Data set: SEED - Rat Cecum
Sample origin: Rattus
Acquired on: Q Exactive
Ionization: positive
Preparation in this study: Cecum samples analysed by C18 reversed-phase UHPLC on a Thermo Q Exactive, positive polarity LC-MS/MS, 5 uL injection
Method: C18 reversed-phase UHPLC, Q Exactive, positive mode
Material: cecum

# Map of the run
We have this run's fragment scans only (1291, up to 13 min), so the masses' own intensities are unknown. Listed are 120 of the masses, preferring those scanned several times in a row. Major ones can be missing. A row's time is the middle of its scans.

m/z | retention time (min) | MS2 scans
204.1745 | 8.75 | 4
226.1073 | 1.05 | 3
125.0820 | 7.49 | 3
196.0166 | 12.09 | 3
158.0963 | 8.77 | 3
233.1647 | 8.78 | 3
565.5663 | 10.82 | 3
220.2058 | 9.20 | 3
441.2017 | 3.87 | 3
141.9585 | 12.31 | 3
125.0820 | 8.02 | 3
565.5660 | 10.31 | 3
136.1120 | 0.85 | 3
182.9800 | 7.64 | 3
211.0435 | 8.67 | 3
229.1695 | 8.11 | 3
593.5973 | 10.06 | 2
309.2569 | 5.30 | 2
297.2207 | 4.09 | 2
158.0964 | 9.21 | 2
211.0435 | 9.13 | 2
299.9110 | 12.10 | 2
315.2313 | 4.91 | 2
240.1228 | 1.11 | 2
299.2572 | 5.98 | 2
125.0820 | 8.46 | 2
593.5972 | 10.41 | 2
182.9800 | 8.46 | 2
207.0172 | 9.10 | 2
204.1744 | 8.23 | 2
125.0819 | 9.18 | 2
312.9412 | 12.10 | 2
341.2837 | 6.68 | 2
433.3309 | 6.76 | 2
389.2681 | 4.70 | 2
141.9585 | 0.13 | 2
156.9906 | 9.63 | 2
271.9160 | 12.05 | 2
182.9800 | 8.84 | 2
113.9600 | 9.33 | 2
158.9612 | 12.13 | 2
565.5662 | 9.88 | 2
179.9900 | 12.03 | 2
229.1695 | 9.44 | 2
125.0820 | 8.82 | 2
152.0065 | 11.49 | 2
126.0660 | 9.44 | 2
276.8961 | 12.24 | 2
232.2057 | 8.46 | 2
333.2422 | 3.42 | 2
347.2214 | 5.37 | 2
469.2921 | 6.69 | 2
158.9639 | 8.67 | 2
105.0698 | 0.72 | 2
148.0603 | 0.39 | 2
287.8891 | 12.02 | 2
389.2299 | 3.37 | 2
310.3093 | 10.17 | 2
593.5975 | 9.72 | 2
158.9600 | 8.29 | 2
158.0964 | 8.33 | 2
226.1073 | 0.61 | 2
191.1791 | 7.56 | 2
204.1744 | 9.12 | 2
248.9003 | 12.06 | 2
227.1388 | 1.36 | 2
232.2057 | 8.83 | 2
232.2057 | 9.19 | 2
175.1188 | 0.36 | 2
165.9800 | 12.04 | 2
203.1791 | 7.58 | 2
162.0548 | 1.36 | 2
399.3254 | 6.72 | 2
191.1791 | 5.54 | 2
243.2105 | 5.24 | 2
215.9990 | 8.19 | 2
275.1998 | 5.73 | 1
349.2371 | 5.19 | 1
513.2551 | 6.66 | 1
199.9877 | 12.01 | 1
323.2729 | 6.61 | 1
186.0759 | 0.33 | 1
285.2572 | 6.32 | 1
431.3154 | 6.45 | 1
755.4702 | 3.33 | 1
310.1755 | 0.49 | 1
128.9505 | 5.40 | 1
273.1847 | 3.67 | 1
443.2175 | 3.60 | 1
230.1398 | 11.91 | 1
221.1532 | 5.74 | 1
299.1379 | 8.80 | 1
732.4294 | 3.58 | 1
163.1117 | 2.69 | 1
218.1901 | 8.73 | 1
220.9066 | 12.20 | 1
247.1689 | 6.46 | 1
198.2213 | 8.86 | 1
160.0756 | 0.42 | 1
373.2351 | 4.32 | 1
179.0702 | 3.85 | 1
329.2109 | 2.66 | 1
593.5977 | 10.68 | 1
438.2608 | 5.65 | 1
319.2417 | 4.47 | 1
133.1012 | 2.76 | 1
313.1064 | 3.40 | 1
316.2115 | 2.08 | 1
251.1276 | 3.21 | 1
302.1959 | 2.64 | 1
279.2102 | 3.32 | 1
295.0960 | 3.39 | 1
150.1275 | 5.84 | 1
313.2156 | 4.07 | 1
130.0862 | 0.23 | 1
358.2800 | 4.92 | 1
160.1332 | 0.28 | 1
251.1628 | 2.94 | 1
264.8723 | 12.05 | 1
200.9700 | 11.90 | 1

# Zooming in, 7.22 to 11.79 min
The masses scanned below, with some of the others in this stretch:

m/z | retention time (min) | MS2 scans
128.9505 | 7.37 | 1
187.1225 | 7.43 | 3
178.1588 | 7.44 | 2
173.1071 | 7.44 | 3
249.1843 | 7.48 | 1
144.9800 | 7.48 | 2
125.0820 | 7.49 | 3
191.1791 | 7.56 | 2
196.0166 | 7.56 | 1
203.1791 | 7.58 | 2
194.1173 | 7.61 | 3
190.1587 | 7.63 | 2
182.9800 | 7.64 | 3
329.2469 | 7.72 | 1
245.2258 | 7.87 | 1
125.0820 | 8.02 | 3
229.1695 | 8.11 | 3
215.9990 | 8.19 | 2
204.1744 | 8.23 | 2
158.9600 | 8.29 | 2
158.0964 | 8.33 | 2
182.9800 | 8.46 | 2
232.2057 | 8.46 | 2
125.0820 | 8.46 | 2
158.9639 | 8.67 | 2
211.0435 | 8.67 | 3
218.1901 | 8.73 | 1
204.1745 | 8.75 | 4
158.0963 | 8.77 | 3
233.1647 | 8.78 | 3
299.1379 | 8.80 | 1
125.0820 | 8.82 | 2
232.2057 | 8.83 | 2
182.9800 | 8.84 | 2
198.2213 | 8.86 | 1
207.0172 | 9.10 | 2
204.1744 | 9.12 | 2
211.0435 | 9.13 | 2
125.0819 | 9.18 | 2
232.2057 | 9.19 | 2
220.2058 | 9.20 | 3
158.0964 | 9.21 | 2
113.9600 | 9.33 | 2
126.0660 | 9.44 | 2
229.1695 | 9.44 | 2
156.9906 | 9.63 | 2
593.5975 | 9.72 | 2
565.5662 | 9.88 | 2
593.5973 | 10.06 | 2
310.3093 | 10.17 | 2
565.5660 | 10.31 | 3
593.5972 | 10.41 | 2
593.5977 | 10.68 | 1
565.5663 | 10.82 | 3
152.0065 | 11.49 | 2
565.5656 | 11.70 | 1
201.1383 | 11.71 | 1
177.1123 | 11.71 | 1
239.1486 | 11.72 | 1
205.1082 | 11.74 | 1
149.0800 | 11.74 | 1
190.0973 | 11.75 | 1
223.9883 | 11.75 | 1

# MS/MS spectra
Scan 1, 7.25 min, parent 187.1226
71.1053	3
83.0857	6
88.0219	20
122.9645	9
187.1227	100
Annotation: Best ion formula, uncertain: C12H15N2+. A better scan would help confirm this.

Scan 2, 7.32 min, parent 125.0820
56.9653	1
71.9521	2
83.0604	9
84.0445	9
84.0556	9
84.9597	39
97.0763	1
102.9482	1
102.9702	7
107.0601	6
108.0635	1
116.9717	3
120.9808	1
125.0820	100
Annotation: Ion C5H9N4+, likely [M+H]+ of C5H8N4; structure open.

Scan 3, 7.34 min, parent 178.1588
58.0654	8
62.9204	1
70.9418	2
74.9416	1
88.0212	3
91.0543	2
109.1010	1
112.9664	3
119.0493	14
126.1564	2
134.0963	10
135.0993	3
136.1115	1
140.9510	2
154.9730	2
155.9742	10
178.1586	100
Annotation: Best ion formula, uncertain: C12H20N+.

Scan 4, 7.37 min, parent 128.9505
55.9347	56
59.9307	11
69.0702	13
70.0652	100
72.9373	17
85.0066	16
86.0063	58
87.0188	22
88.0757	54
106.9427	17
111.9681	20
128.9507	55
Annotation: Reads as iron adduct ion (FeC2H3NO2+). A better scan would help confirm this.

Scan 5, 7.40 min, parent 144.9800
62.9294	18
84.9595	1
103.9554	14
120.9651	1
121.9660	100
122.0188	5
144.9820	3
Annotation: Likely inorganic or metal-containing ion.

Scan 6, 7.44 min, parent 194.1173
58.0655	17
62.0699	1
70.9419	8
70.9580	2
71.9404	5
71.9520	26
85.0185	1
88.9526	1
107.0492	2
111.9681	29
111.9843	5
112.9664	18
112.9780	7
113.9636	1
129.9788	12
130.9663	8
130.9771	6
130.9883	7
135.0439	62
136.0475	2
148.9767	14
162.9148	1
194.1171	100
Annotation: Ion C11H16NO2+, likely [M]+ of C11H16NO2; structure open.

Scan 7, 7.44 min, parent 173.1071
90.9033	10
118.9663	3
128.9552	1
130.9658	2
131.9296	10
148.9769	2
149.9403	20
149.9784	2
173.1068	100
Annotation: Likely inorganic or metal-containing ion.

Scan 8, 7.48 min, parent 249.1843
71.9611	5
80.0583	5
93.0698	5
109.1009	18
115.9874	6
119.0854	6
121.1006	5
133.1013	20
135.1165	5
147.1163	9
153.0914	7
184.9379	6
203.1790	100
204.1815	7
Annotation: Ion formula C16H25O2+; adduct and structure open.
Annotated peaks: 93.0698 = C7H9+ | 109.1009 = C8H13+ | 119.0854 = C9H11+ | 121.1006 = C9H13+ | 133.1013 = C10H13+ | 135.1165 = C10H15+ | 147.1163 = C11H15+ | 153.0914 = C9H13O2+ | 203.1790 = C15H23+

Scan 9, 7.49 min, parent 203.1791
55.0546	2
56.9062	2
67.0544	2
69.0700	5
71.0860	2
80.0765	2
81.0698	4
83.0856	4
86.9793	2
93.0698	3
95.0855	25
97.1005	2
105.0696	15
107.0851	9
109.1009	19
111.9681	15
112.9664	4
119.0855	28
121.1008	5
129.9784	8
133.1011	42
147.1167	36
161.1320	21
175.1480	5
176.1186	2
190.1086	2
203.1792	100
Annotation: Ion formula C15H23+; adduct and structure open.
Annotated peaks: 55.0546 = C4H7+ | 67.0544 = C5H7+ | 69.0700 = C5H9+ | 71.0860 = C5H11+ | 81.0698 = C6H9+ | 83.0856 = C6H11+ | 93.0698 = C7H9+ | 95.0855 = C7H11+ | 97.1005 = C7H13+ | 105.0696 = C8H9+ | 107.0851 = C8H11+ | 109.1009 = C8H13+ | 119.0855 = C9H11+ | 121.1008 = C9H13+ | 133.1011 = C10H13+ | 147.1167 = C11H15+ | 161.1320 = C12H17+ | 175.1480 = C13H19+ | 203.1792 = precursor

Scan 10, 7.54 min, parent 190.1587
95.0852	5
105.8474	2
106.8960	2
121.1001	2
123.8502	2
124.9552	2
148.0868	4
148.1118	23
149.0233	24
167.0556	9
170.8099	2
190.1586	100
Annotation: Ion formula C13H20N+; adduct and structure open. A better scan would help confirm this.

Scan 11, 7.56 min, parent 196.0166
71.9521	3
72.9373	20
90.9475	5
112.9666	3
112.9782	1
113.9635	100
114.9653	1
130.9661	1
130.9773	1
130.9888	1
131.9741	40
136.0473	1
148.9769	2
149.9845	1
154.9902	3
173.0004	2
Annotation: Likely inorganic or metal-containing ion.

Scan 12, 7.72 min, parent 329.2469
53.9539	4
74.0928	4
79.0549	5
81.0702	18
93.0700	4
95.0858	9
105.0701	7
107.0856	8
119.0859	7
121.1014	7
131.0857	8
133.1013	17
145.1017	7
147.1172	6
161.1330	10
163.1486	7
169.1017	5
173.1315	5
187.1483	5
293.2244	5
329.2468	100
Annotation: Ion formula C22H33O2+; adduct and structure open.
Annotated peaks: 79.0549 = C6H7+ | 81.0702 = C6H9+ | 93.0700 = C7H9+ | 95.0858 = C7H11+ | 105.0701 = C8H9+ | 107.0856 = C8H11+ | 119.0859 = C9H11+ | 121.1014 = C9H13+ | 131.0857 = C10H11+ | 133.1013 = C10H13+ | 145.1017 = C11H13+ | 147.1172 = C11H15+ | 161.1330 = C12H17+ | 163.1486 = C12H19+ | 169.1017 = C13H13+ | 173.1315 = C13H17+ | 187.1483 = C14H19+ | 329.2468 = precursor

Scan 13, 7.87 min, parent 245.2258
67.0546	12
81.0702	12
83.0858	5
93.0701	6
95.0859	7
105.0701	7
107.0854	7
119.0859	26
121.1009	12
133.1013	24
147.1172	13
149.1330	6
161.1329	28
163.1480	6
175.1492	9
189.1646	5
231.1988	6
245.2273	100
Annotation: Ion formula C18H29+; adduct and structure open.
Annotated peaks: 67.0546 = C5H7+ | 81.0702 = C6H9+ | 83.0858 = C6H11+ | 93.0701 = C7H9+ | 95.0859 = C7H11+ | 105.0701 = C8H9+ | 107.0854 = C8H11+ | 119.0859 = C9H11+ | 121.1009 = C9H13+ | 133.1013 = C10H13+ | 147.1172 = C11H15+ | 149.1330 = C11H17+ | 161.1329 = C12H17+ | 163.1480 = C12H19+ | 189.1646 = C14H21+ | 245.2273 = precursor

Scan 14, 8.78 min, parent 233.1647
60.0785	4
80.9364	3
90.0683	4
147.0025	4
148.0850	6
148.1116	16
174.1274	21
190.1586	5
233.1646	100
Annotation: Ion formula C14H21N2O+; adduct and structure open.
Annotated peaks: 148.1116 = C10H14N+ | 174.1274 = C12H16N+ | 190.1586 = C13H20N+ | 233.1646 = precursor

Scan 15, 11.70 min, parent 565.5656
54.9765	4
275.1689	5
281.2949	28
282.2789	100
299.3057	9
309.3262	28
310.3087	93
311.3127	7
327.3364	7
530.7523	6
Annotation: Likely N-[2-(hexadecanoylamino)ethyl]octadecanamide, CCCCCCCCCCCCCCCCCC(=O)NCCNC(=O)CCCCCCCCCCCCCCC or a close isomer (C36H72N2O2, [M+H]+). Likely class: Fatty Acyls.
Annotated peaks: 281.2949 = C18H37N2+ | 282.2789 = C18H36NO+ | 299.3057 = C18H39N2O+ | 309.3262 = C20H41N2+ | 327.3364 = C20H43N2O+

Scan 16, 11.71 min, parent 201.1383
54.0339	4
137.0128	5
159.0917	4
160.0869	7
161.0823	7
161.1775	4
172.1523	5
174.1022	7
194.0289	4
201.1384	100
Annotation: Ion formula C13H17N2+; adduct and structure open. A better scan would help confirm this.

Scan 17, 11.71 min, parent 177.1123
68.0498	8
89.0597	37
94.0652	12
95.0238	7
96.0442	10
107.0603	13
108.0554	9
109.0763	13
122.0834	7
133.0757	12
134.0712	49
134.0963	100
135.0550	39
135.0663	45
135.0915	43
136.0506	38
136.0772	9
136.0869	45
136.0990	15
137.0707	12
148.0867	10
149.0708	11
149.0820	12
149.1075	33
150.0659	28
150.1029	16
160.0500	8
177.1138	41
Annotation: Best ion formula, uncertain: C8H17O4+. The call may need more than this one scan.

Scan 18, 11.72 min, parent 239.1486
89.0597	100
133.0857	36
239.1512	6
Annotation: [M+H]+ of C10H22O6; best candidate, uncertain: pentaethylene glycol, OCCOCCOCCOCCOCCO. Likely class: Organooxygen compounds. A better scan would help confirm this.
Annotated peaks: 89.0597 = C4H9O2+ | 133.0857 = C6H13O3+ | 239.1512 = precursor
Ranked candidates for C10H22O6 [M+H]+: 0.53 pentaethylene glycol, OCCOCCOCCOCCOCCO | 0.47 none of these

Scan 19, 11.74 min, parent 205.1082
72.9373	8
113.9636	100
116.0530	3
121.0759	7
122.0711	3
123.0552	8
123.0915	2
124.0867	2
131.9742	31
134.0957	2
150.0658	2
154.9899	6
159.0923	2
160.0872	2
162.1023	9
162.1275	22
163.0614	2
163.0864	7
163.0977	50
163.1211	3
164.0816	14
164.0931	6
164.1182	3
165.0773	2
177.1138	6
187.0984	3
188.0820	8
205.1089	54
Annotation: Ion formula C10H13N4O+; adduct and structure open. This ion alone may not settle the call.

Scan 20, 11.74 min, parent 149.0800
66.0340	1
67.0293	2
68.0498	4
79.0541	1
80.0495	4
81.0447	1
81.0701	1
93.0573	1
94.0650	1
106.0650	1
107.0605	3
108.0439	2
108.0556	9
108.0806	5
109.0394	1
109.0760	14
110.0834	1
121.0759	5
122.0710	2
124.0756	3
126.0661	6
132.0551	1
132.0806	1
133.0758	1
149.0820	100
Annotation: Small ions: 132.0551 C7H6N3+, 122.0710 C6H8N3+, 81.0447 C4H5N2+, 80.0495 C5H6N+, 68.0498 C4H6N+, 67.0293 C3H3N2+. No formula scored well. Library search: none.

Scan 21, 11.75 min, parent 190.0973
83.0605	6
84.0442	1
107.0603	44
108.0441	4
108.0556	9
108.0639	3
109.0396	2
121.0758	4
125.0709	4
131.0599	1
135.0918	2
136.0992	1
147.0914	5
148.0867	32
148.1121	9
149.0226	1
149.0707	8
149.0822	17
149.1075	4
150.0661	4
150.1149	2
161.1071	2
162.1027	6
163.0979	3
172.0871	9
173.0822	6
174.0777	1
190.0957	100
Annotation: Precursor loses H2O to 172.0871, CO to 162.1027, C2H2O to 148.0867, HNCO to 147.0914. Small ions: 162.1027 C9H12N3+, 149.0822 C7H9N4+, 148.0867 C8H10N3+, 147.0914 C9H11N2+, 121.0758 C7H9N2+, 108.0556 C5H6N3+, 108.0441 C6H6NO+, 107.0603 C6H7N2+, 83.0605 C4H7N2+. No formula scored well. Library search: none.

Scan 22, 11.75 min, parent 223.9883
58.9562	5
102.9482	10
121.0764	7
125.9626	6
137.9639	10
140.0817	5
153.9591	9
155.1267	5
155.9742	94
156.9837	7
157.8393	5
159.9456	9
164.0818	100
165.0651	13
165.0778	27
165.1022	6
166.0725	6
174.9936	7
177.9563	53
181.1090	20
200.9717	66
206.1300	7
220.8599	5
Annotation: Likely inorganic or metal-containing ion.

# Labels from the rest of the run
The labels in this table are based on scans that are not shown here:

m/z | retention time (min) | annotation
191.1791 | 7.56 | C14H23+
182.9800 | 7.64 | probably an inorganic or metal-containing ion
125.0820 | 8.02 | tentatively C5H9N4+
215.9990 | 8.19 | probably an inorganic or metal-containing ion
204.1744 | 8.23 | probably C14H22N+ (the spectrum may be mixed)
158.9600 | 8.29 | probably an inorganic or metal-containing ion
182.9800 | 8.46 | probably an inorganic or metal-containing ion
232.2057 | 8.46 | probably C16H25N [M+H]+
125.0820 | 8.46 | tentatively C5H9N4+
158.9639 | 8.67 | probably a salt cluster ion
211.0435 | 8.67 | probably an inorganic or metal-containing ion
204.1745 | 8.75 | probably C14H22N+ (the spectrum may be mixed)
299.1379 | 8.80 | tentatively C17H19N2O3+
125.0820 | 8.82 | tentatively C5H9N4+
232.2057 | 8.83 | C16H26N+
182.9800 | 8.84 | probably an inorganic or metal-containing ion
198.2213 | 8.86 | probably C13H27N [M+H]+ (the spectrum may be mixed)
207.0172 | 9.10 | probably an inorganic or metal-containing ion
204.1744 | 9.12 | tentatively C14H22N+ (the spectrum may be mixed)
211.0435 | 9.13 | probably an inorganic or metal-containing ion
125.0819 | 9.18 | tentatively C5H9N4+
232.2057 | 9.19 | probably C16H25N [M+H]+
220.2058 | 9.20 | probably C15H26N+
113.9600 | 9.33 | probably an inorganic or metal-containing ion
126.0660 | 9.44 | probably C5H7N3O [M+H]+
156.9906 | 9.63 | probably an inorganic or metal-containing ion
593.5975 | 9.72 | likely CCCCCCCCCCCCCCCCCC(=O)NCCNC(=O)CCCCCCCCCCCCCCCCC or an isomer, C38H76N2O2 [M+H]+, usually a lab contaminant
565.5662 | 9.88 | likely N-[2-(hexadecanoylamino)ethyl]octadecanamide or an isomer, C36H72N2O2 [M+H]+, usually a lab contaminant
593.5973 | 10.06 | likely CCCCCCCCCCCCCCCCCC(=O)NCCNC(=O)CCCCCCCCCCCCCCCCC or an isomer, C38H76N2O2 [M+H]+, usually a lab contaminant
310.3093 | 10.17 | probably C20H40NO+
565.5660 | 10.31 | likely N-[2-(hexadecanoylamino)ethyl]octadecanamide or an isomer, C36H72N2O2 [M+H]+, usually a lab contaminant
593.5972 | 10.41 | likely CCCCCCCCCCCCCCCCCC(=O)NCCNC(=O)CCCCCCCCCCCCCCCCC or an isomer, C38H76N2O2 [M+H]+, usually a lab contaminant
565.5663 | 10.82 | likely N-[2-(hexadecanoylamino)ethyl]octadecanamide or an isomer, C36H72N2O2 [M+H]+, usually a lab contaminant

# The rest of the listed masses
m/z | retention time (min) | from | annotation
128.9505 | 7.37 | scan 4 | probably an iron adduct ion
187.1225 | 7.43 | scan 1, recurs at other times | tentatively C12H15N2+ (perhaps background, or a peak's tail)
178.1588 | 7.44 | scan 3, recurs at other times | tentatively C12H20N+ (perhaps background, or a peak's tail)
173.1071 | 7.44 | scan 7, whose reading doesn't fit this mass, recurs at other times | unknown (perhaps background, or a peak's tail)
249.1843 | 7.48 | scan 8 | C16H25O2+
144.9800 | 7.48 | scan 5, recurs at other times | probably an inorganic or metal-containing ion (perhaps background, or a peak's tail)
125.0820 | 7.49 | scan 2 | probably C5H8N4 [M+H]+
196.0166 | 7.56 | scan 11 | probably an inorganic or metal-containing ion
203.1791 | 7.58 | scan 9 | C15H23+
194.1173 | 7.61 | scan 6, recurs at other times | probably C11H16NO2 [M]+ (perhaps background, or a peak's tail)
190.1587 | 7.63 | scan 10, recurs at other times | probably C13H20N+ (perhaps background, or a peak's tail)
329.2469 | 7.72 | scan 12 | C22H33O2+
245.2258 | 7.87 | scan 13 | C18H29+
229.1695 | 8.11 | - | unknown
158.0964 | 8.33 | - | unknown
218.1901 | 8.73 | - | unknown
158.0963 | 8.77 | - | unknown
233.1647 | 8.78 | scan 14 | C14H21N2O+
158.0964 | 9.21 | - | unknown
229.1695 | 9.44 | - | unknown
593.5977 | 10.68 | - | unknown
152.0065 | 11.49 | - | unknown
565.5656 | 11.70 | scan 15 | likely N-[2-(hexadecanoylamino)ethyl]octadecanamide or an isomer, C36H72N2O2 [M+H]+, usually a lab contaminant
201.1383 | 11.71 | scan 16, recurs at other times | probably C13H17N2+ (perhaps background, or a peak's tail)
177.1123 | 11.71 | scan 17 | tentatively C8H17O4+
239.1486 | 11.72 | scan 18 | tentatively pentaethylene glycol, C10H22O6 [M+H]+, usually a lab contaminant
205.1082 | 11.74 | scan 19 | probably C10H13N4O+
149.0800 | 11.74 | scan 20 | unknown
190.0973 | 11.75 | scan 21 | unknown
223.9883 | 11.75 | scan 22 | probably an inorganic or metal-containing ion